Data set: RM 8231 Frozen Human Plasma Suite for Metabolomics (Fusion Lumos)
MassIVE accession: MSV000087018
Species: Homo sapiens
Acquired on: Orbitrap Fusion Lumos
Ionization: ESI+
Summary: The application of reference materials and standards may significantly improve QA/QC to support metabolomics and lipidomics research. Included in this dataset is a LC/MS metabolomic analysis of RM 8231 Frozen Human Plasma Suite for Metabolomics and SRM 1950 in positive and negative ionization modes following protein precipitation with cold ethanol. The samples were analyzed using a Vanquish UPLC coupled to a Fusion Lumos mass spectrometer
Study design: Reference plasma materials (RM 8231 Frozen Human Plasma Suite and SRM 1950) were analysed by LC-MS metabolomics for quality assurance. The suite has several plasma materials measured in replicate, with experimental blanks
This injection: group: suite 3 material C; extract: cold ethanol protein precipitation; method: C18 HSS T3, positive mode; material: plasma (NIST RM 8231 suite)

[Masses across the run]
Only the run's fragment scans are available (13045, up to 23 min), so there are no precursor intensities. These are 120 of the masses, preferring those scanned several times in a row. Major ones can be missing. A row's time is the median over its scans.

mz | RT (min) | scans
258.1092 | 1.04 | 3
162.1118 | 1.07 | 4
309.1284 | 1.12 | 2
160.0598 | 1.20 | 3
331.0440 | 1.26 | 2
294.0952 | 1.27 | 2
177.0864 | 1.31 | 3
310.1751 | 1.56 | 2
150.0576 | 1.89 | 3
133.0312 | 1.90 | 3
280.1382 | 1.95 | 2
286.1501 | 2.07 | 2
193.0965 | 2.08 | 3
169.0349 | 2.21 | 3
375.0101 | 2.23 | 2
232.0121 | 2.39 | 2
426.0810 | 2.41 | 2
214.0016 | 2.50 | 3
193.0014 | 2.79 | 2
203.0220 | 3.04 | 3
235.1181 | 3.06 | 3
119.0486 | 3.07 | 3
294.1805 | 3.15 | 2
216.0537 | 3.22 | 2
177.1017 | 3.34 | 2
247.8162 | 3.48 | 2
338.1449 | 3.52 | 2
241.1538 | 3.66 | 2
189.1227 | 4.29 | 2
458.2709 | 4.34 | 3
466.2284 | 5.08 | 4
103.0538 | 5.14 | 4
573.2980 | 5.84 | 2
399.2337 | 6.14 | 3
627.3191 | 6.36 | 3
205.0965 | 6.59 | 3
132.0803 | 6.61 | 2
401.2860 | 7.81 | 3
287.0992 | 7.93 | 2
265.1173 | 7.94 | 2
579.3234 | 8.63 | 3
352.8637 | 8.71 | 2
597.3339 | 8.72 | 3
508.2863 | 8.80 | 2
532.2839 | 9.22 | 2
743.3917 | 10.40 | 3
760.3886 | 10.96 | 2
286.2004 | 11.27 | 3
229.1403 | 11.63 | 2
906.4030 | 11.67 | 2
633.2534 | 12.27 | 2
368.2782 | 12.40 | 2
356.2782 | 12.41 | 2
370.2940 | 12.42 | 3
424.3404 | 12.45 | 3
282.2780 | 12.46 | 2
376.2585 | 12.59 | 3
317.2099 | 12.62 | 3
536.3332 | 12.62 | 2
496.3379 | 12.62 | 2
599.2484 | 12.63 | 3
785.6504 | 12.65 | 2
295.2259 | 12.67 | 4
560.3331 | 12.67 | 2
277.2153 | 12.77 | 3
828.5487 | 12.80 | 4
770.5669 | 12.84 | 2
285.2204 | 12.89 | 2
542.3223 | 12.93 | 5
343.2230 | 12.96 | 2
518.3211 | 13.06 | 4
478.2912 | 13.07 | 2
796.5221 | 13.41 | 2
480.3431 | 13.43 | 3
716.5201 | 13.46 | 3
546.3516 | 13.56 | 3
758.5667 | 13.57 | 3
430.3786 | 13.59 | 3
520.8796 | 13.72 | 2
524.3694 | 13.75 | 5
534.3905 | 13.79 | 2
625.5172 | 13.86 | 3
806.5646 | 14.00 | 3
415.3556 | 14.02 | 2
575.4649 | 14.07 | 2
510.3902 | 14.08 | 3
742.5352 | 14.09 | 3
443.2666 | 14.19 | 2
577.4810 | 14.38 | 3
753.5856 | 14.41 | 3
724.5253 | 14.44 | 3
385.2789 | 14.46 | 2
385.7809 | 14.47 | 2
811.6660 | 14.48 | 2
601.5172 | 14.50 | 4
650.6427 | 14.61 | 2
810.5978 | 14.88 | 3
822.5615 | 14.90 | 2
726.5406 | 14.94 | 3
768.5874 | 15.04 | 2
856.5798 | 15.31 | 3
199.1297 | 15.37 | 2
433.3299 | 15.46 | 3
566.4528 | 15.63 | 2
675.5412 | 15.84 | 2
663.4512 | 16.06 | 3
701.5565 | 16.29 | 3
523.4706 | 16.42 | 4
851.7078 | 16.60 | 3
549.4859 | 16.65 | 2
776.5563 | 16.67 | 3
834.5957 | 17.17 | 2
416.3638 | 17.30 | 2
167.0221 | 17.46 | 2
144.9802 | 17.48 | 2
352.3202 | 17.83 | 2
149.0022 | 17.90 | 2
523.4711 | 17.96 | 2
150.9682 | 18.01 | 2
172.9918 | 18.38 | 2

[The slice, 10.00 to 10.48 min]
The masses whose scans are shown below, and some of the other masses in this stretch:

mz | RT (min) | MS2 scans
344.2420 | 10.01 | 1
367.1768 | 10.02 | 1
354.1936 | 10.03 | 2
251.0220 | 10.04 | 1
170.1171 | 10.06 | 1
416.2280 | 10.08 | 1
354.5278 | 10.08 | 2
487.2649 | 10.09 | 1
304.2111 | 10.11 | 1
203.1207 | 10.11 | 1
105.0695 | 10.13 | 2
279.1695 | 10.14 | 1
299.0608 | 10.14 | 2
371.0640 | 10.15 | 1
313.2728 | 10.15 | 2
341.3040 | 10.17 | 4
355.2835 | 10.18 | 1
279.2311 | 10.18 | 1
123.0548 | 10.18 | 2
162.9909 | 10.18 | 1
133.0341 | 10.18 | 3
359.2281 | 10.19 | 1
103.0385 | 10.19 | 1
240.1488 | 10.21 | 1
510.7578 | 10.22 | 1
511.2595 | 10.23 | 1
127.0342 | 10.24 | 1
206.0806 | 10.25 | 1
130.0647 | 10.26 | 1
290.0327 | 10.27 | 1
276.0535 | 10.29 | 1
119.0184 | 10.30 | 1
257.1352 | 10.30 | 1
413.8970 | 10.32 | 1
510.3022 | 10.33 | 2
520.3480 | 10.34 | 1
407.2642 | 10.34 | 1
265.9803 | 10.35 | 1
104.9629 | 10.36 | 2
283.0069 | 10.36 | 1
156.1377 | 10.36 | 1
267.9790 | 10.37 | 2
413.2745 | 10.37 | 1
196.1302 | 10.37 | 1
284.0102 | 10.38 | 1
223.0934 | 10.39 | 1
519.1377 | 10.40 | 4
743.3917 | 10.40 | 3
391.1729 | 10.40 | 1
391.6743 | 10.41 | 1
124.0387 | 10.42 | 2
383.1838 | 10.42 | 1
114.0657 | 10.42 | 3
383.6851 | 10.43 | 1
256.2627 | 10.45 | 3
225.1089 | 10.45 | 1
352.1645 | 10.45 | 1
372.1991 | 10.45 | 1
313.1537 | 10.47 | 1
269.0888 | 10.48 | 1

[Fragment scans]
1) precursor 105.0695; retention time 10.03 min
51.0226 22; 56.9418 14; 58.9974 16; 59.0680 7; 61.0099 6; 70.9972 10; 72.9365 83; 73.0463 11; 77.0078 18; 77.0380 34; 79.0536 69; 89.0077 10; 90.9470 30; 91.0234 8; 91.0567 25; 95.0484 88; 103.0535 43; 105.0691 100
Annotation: Tentative composition C8H9+.

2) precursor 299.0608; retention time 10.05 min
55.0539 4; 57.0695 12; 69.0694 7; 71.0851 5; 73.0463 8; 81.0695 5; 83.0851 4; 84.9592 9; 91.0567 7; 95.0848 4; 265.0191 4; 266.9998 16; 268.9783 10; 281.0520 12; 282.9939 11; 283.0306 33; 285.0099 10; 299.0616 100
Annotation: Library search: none. Formula: undetermined. Fragments with one fitting formula: 95.0848 C7H11+, 83.0851 C6H11+, 81.0695 C6H9+, 71.0851 C5H11+, 69.0694 C5H9+, 57.0695 C4H9+, 55.0539 C4H7+.

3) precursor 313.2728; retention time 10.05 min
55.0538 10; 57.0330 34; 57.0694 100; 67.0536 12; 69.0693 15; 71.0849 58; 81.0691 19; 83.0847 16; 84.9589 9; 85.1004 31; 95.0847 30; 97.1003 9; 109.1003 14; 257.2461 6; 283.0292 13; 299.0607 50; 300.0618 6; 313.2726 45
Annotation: Tentatively the lipid MG 16:0 (C19H38O4, [M+H-H2O]+). Estimated probability 0.63.
Assigned peaks:
  55.0538 C4H7+
  57.0330 C3H5O+
  57.0694 C4H9+
  67.0536 C5H7+
  69.0693 C5H9+
  71.0849 C5H11+
  81.0691 C6H9+
  83.0847 C6H11+
  85.1004 C6H13+
  95.0847 C7H11+
  97.1003 C7H13+
  109.1003 C8H13+
  257.2461 C16H33O2+ loss of C3H4O
  313.2726 precursor

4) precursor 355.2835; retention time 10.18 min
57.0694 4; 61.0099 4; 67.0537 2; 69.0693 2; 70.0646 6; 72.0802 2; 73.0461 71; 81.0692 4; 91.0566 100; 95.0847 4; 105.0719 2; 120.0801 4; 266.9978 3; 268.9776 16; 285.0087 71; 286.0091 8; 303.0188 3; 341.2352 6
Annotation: Reads as siloxane background ion. Estimated probability 0.95.

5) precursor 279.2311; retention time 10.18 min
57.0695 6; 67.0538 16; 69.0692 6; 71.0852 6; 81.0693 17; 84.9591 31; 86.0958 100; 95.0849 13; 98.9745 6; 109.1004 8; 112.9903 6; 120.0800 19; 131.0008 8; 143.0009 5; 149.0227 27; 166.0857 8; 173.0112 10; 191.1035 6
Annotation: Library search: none. Formula: undetermined. Fragments with one fitting formula: 109.1004 C8H13+, 95.0849 C7H11+, 86.0958 C5H12N+, 81.0693 C6H9+, 71.0852 C5H11+, 69.0692 C5H9+, 67.0538 C5H7+, 57.0695 C4H9+. Commonly read as 86.0958 (leucine or isoleucine immonium), though other structures fit.

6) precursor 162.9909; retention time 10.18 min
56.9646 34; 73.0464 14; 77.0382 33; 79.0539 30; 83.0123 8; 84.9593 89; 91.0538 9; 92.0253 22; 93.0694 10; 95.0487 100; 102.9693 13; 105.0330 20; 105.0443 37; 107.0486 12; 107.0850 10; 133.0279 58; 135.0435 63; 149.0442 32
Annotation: Likely calcium adduct ion: CaC3H7O5+. Estimated probability 0.51.

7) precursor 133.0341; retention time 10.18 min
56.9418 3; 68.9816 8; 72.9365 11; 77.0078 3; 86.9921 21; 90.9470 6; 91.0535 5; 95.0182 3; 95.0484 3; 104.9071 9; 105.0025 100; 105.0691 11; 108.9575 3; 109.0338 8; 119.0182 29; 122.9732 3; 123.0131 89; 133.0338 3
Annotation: Likely magnesium adduct ion: MgC3H9O4+. Estimated probability 0.97.

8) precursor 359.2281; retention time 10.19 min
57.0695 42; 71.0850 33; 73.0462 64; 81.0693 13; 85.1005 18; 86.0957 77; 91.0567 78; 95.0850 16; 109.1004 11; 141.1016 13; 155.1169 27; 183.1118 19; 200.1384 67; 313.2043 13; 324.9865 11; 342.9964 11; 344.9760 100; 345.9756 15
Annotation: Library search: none. Formula: undetermined. Fragments with one fitting formula: 155.1169 C8H15N2O+, 141.1016 C7H13N2O+, 109.1004 C8H13+, 95.0850 C7H11+, 86.0957 C5H12N+, 85.1005 C6H13+, 81.0693 C6H9+, 71.0850 C5H11+, 57.0695 C4H9+. Commonly read as 86.0957 (leucine or isoleucine immonium), though other structures fit.

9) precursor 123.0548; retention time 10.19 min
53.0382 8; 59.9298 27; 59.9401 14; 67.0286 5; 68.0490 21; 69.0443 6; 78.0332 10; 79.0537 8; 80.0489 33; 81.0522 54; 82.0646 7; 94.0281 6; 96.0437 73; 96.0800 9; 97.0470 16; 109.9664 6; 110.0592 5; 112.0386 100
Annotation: Ion C6H7N2O+, likely [M+H]+ of C6H6N2O; structure open. Some main peaks are unassigned, so the spectrum may be mixed.

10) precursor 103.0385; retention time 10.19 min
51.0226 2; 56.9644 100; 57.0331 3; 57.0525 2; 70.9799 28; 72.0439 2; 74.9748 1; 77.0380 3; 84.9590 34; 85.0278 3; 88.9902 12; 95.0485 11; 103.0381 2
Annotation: Tentative composition C4H7O3+. This spectrum alone may not be enough to confirm it. Some main peaks are unassigned, so the spectrum may be mixed.

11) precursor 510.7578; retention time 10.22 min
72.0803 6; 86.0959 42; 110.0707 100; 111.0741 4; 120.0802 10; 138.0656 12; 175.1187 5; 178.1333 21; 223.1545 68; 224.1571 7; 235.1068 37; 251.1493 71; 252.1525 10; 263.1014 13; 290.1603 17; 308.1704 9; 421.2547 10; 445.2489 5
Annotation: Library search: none. Formula: undetermined. Fragments with one fitting formula: 138.0656 C6H8N3O+, 120.0802 C8H10N+, 110.0707 C5H8N3+, 86.0959 C5H12N+, 72.0803 C4H10N+. Commonly read as 110.0707 (histidine immonium), 86.0959 (leucine or isoleucine immonium), though other structures fit.

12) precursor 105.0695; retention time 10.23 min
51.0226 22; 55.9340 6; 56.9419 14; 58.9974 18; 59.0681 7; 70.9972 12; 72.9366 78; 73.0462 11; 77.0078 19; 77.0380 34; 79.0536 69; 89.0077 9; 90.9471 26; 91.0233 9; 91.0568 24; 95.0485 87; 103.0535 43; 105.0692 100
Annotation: Tentative composition C8H9+.

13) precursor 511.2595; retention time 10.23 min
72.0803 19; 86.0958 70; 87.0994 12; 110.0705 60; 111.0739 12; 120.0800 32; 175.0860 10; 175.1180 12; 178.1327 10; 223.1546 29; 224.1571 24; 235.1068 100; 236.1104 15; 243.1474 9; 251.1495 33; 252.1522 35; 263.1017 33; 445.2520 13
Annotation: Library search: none. Formula: undetermined. Fragments with one fitting formula: 120.0800 C8H10N+, 110.0705 C5H8N3+, 86.0958 C5H12N+, 72.0803 C4H10N+. Commonly read as 120.0800 (phenylalanine immonium), 110.0705 (histidine immonium), 86.0958 (leucine or isoleucine immonium), though other structures fit.

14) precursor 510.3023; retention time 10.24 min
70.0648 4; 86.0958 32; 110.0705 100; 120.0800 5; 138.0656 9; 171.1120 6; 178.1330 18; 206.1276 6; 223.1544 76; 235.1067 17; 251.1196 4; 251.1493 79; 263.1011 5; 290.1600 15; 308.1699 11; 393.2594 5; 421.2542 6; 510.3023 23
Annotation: [M+H]+ of C23H39N7O6; a weak lead is CC(C)CC(NC(=O)CNC(=O)C(CC(C)C)NC(=O)C(N)Cc1cnc[nH]1)C(=O)NC(C)C(=O)O or something close to it. Estimated probability 0.52. Class: Polypeptides.
Assigned peaks:
  70.0648 C4H8N+
  86.0958 C5H12N+
  110.0705 C5H8N3+
  120.0800 C8H10N+
  138.0656 C6H8N3O+
  171.1120 C8H15N2O2+
  178.1330 C10H16N3+
  206.1276 C11H16N3O+
  223.1544 C11H19N4O+
  235.1067 C12H15N2O3+
  251.1493 C12H19N4O2+
  263.1011 C13H15N2O4+
  290.1600 C14H20N5O2+
  308.1699 C14H22N5O3+
  510.3023 precursor
Possible structures for C23H39N7O6 [M+H]+ (probability):
  0.32 CC(C)CC(NC(=O)CNC(=O)C(CC(C)C)NC(=O)C(N)Cc1cnc[nH]1)C(=O)NC(C)C(=O)O
  0.03 CCC(C)C(NC(=O)C(N)Cc1cnc[nH]1)C(=O)NCC(=O)NC(CC(C)C)C(=O)NC(C)C(=O)O (in silico)
  0.65 something else

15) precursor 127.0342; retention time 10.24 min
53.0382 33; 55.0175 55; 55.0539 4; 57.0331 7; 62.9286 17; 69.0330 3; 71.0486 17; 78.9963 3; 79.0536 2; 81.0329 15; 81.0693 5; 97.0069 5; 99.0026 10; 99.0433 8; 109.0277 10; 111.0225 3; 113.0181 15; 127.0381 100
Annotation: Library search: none. Formula: undetermined. Losses from the precursor: C2H4 to 99.0026. Fragments with one fitting formula: 71.0486 C4H7O+, 57.0331 C3H5O+, 55.0539 C4H7+.

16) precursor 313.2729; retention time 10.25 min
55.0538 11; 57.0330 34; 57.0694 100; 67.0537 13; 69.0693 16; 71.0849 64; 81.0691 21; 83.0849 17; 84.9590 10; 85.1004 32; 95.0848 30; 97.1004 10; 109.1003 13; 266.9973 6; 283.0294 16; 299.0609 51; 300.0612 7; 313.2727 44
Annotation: Tentatively the lipid MG 16:0 (C19H38O4, [M+H-H2O]+). Estimated probability 0.63.
Assigned peaks:
  55.0538 C4H7+
  57.0330 C3H5O+
  57.0694 C4H9+
  67.0537 C5H7+
  69.0693 C5H9+
  71.0849 C5H11+
  81.0691 C6H9+
  83.0849 C6H11+
  85.1004 C6H13+
  95.0848 C7H11+
  97.1004 C7H13+
  109.1003 C8H13+
  313.2727 precursor

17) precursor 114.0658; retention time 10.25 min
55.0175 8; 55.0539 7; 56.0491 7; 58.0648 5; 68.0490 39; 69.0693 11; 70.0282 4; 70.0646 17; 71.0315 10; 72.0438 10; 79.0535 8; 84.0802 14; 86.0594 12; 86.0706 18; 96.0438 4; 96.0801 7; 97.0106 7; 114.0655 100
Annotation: Ion C4H8N3O+, likely [M+H]+ of C4H7N3O; structure open.

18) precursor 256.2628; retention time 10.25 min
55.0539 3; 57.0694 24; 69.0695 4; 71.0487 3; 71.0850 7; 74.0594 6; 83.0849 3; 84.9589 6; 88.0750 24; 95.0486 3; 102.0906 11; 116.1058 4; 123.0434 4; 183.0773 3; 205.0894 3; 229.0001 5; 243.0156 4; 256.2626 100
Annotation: [M+H]+ of C16H33NO; probably Palmitamide, CCCCCCCCCCCCCCCC(N)=O or a near isomer. Estimated probability 0.75. Class: Fatty Acyls.
Assigned peaks:
  55.0539 C4H7+
  57.0694 C4H9+
  69.0695 C5H9+
  71.0487 C4H7O+
  71.0850 C5H11+
  74.0594 C3H8NO+
  83.0849 C6H11+
  88.0750 C4H10NO+
  102.0906 C5H12NO+
  116.1058 C6H14NO+
  256.2626 precursor
Possible structures for C16H33NO [M+H]+ (probability):
  0.43 Palmitamide, CCCCCCCCCCCCCCCC(N)=O
  0.57 something else

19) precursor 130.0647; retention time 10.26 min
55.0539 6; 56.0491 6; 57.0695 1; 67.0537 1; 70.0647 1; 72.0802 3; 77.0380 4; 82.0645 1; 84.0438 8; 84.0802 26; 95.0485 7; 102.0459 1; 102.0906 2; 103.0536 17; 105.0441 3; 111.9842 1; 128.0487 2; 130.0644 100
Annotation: Tentative composition C9H8N+.

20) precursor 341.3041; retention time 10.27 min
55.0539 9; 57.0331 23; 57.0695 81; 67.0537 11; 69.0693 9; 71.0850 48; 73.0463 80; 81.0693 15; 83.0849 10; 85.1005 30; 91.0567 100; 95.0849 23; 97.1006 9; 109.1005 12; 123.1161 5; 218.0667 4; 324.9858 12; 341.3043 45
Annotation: Ion formula C21H41O3+; adduct and structure open. Estimated probability 1.00. Class: Glycerolipids.
Assigned peaks:
  55.0539 C4H7+
  57.0331 C3H5O+
  57.0695 C4H9+
  67.0537 C5H7+
  69.0693 C5H9+
  71.0850 C5H11+
  81.0693 C6H9+
  83.0849 C6H11+
  85.1005 C6H13+
  95.0849 C7H11+
  97.1006 C7H13+
  109.1005 C8H13+
  123.1161 C9H15+
  341.3043 precursor

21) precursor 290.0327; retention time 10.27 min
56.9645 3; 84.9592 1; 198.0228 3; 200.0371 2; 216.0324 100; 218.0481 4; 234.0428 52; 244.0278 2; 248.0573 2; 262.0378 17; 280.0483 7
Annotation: Likely calcium adduct ion: CaC12H12NO5+. Estimated probability 0.55.

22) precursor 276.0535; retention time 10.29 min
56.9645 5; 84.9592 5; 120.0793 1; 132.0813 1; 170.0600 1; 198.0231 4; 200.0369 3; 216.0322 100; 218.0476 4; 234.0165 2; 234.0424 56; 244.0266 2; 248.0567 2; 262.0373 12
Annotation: Reads as metal adduct ion. Estimated probability 0.70.

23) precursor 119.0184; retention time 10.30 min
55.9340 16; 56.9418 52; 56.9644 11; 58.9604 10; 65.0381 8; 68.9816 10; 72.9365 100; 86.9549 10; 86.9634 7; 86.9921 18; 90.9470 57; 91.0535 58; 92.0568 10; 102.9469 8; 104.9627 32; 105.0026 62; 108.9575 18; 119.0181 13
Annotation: Reads as inorganic or metal-containing ion. Estimated probability 0.80.

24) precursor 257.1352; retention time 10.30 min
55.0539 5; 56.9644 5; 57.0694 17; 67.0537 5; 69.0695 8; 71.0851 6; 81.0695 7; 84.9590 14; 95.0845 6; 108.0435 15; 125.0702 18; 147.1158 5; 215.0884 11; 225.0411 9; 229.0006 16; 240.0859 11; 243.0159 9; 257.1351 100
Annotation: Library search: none. Formula: undetermined. Losses from the precursor: C3H6 to 215.0884. Fragments with one fitting formula: 147.1158 C11H15+, 125.0702 C6H9N2O+, 108.0435 C6H6NO+, 95.0845 C7H11+, 81.0695 C6H9+, 71.0851 C5H11+, 69.0695 C5H9+, 67.0537 C5H7+, 57.0694 C4H9+, 55.0539 C4H7+.

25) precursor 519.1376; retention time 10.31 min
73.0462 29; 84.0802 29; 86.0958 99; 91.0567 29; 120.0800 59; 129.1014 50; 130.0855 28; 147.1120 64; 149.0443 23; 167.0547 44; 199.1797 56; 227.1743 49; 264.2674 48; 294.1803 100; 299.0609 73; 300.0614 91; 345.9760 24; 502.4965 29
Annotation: Reads as siloxane background ion. A better scan would help confirm this. Estimated probability 0.93.

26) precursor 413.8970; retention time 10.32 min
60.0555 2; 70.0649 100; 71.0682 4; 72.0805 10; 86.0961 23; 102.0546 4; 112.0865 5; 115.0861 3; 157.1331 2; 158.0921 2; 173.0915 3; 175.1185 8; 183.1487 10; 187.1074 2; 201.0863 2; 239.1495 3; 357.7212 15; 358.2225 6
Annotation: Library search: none. Formula: undetermined. Fragments with one fitting formula: 86.0961 C5H12N+, 72.0805 C4H10N+, 70.0649 C4H8N+. Commonly read as 86.0961 (leucine or isoleucine immonium), 70.0649 (proline immonium), though other structures fit.

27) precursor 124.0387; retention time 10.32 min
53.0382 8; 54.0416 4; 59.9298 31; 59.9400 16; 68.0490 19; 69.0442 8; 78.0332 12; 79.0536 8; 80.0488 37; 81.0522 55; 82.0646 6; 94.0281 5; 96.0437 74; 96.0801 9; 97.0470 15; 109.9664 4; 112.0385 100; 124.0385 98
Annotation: Ion C6H6NO2+, likely [M+H]+ of C6H5NO2; structure open. Estimated probability 0.80.
Assigned peaks:
  53.0382 C4H5+ loss of C2HNO2
  68.0490 C4H6N+ loss of C2O2
  78.0332 C5H4N+ loss of CH2O2
  80.0488 C5H6N+ loss of CO2
  94.0281 C5H4NO+ loss of CH2O
  96.0437 C5H6NO+ loss of CO
  124.0385 precursor

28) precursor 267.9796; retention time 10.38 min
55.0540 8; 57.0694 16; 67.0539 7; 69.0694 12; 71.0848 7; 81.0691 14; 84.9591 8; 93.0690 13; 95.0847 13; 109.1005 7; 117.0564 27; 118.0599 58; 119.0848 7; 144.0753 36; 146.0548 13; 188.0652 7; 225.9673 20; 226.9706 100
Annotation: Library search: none. Formula: undetermined. Losses from the precursor: C2H2O to 225.9673. Fragments with one fitting formula: 67.0539 C5H7+, 57.0694 C4H9+, 55.0540 C4H7+.

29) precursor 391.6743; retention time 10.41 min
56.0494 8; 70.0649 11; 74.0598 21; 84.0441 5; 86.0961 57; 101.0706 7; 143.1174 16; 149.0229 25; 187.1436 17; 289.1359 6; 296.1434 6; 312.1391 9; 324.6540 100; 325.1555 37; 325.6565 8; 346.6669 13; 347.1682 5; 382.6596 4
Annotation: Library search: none. Formula: undetermined. Fragments with one fitting formula: 143.1174 C7H15N2O+, 101.0706 C4H9N2O+, 86.0961 C5H12N+, 74.0598 C3H8NO+, 70.0649 C4H8N+, 56.0494 C3H6N+. Commonly read as 86.0961 (leucine or isoleucine immonium), though other structures fit.

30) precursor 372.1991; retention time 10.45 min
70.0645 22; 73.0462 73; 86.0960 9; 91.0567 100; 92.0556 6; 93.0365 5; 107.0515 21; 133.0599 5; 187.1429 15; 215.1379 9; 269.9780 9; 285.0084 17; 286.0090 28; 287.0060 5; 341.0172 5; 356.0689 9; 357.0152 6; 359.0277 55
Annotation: Likely nickel adduct ion: NiC14H35N4O2Na+. Estimated probability 0.95.

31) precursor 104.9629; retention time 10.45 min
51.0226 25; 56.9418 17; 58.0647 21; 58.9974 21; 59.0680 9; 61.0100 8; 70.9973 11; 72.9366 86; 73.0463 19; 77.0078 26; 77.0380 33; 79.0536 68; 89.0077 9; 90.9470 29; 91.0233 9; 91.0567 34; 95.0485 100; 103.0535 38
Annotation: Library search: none. Formula: undetermined. Losses from the precursor: CH4O to 72.9366.

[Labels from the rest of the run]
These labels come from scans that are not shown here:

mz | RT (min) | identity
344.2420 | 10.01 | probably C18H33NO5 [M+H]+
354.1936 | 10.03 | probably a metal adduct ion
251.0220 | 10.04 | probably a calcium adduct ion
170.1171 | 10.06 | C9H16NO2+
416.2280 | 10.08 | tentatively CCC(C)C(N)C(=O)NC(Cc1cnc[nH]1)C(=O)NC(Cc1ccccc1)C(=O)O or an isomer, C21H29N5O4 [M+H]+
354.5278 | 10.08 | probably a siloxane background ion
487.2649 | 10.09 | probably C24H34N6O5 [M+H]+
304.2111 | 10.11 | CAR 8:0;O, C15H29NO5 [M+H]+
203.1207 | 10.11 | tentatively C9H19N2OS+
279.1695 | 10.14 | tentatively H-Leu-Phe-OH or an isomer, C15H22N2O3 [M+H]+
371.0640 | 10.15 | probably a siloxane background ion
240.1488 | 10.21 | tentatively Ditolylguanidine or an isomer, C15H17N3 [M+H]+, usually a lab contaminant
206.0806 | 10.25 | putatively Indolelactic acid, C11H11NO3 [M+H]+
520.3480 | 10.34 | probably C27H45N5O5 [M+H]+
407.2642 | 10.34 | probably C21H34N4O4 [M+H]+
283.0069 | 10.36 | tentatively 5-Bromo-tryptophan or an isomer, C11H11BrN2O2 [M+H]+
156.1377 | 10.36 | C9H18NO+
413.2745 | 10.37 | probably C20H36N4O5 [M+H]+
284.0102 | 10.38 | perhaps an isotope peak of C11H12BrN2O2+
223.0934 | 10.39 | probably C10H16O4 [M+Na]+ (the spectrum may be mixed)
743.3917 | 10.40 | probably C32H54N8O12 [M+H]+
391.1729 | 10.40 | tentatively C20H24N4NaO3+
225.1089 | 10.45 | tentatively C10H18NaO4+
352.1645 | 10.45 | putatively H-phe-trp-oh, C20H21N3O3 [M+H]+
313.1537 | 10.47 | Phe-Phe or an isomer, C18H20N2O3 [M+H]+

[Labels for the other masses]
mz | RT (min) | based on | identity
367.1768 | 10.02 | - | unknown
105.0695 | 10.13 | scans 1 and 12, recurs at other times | tentatively C8H9+ (perhaps background, or a peak's tail)
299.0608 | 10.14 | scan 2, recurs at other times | unknown (perhaps background, or a peak's tail)
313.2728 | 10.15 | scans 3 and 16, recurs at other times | tentatively MG 16:0, C19H38O4 [M+H-H2O]+ (perhaps background, or a peak's tail)
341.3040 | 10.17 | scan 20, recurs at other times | C21H41O3+ (perhaps background, or a peak's tail)
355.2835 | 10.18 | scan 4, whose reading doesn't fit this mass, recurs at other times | unknown (perhaps background, or a peak's tail)
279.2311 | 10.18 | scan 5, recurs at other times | unknown (perhaps background, or a peak's tail)
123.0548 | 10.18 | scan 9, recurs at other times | probably C6H6N2O [M+H]+ (the spectrum may be mixed) (perhaps background, or a peak's tail)
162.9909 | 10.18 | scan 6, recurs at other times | probably a calcium adduct ion (perhaps background, or a peak's tail)
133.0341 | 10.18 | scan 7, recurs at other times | probably a magnesium adduct ion (perhaps background, or a peak's tail)
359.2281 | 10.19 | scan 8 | unknown
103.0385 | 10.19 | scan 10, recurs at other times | tentatively C4H7O3+ (the spectrum may be mixed) (perhaps background, or a peak's tail)
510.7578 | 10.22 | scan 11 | unknown
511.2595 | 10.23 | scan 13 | unknown
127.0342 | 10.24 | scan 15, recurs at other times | unknown (perhaps background, or a peak's tail)
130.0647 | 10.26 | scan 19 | tentatively C9H8N+
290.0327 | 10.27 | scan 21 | probably a calcium adduct ion
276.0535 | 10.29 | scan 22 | probably a metal adduct ion
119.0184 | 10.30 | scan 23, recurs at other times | probably an inorganic or metal-containing ion (perhaps background, or a peak's tail)
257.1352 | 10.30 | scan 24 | unknown
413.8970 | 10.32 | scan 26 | unknown
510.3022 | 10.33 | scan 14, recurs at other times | tentatively CC(C)CC(NC(=O)CNC(=O)C(CC(C)C)NC(=O)C(N)Cc1cnc[nH]1)C(=O)NC(C)C(=O)O or an isomer, C23H39N7O6 [M+H]+ (perhaps background, or a peak's tail)
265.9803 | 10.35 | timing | probably [M+H-NH3]+ of the molecule that gives 283.0069 (tentatively 5-Bromo-tryptophan or an isomer)
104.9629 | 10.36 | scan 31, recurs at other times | unknown (perhaps background, or a peak's tail)
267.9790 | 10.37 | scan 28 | unknown
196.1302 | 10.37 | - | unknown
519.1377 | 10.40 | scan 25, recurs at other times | probably a siloxane background ion (perhaps background, or a peak's tail)
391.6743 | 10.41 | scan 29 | unknown
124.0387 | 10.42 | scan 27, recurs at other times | probably C6H5NO2 [M+H]+ (perhaps background, or a peak's tail)
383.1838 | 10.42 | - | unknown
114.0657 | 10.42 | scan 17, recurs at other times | probably C4H7N3O [M+H]+ (perhaps background, or a peak's tail)
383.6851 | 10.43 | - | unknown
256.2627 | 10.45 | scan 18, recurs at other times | likely Palmitamide or an isomer, C16H33NO [M+H]+, usually a lab contaminant (perhaps background, or a peak's tail)
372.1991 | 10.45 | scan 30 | probably a nickel adduct ion
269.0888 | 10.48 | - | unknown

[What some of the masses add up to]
- At 10.36 min, 2 masses probably come from one molecule, tentatively 5-Bromo-tryptophan or an isomer (C11H11BrN2O2): 283.0069 [M+H]+ and 265.9803 [M+H-NH3]+.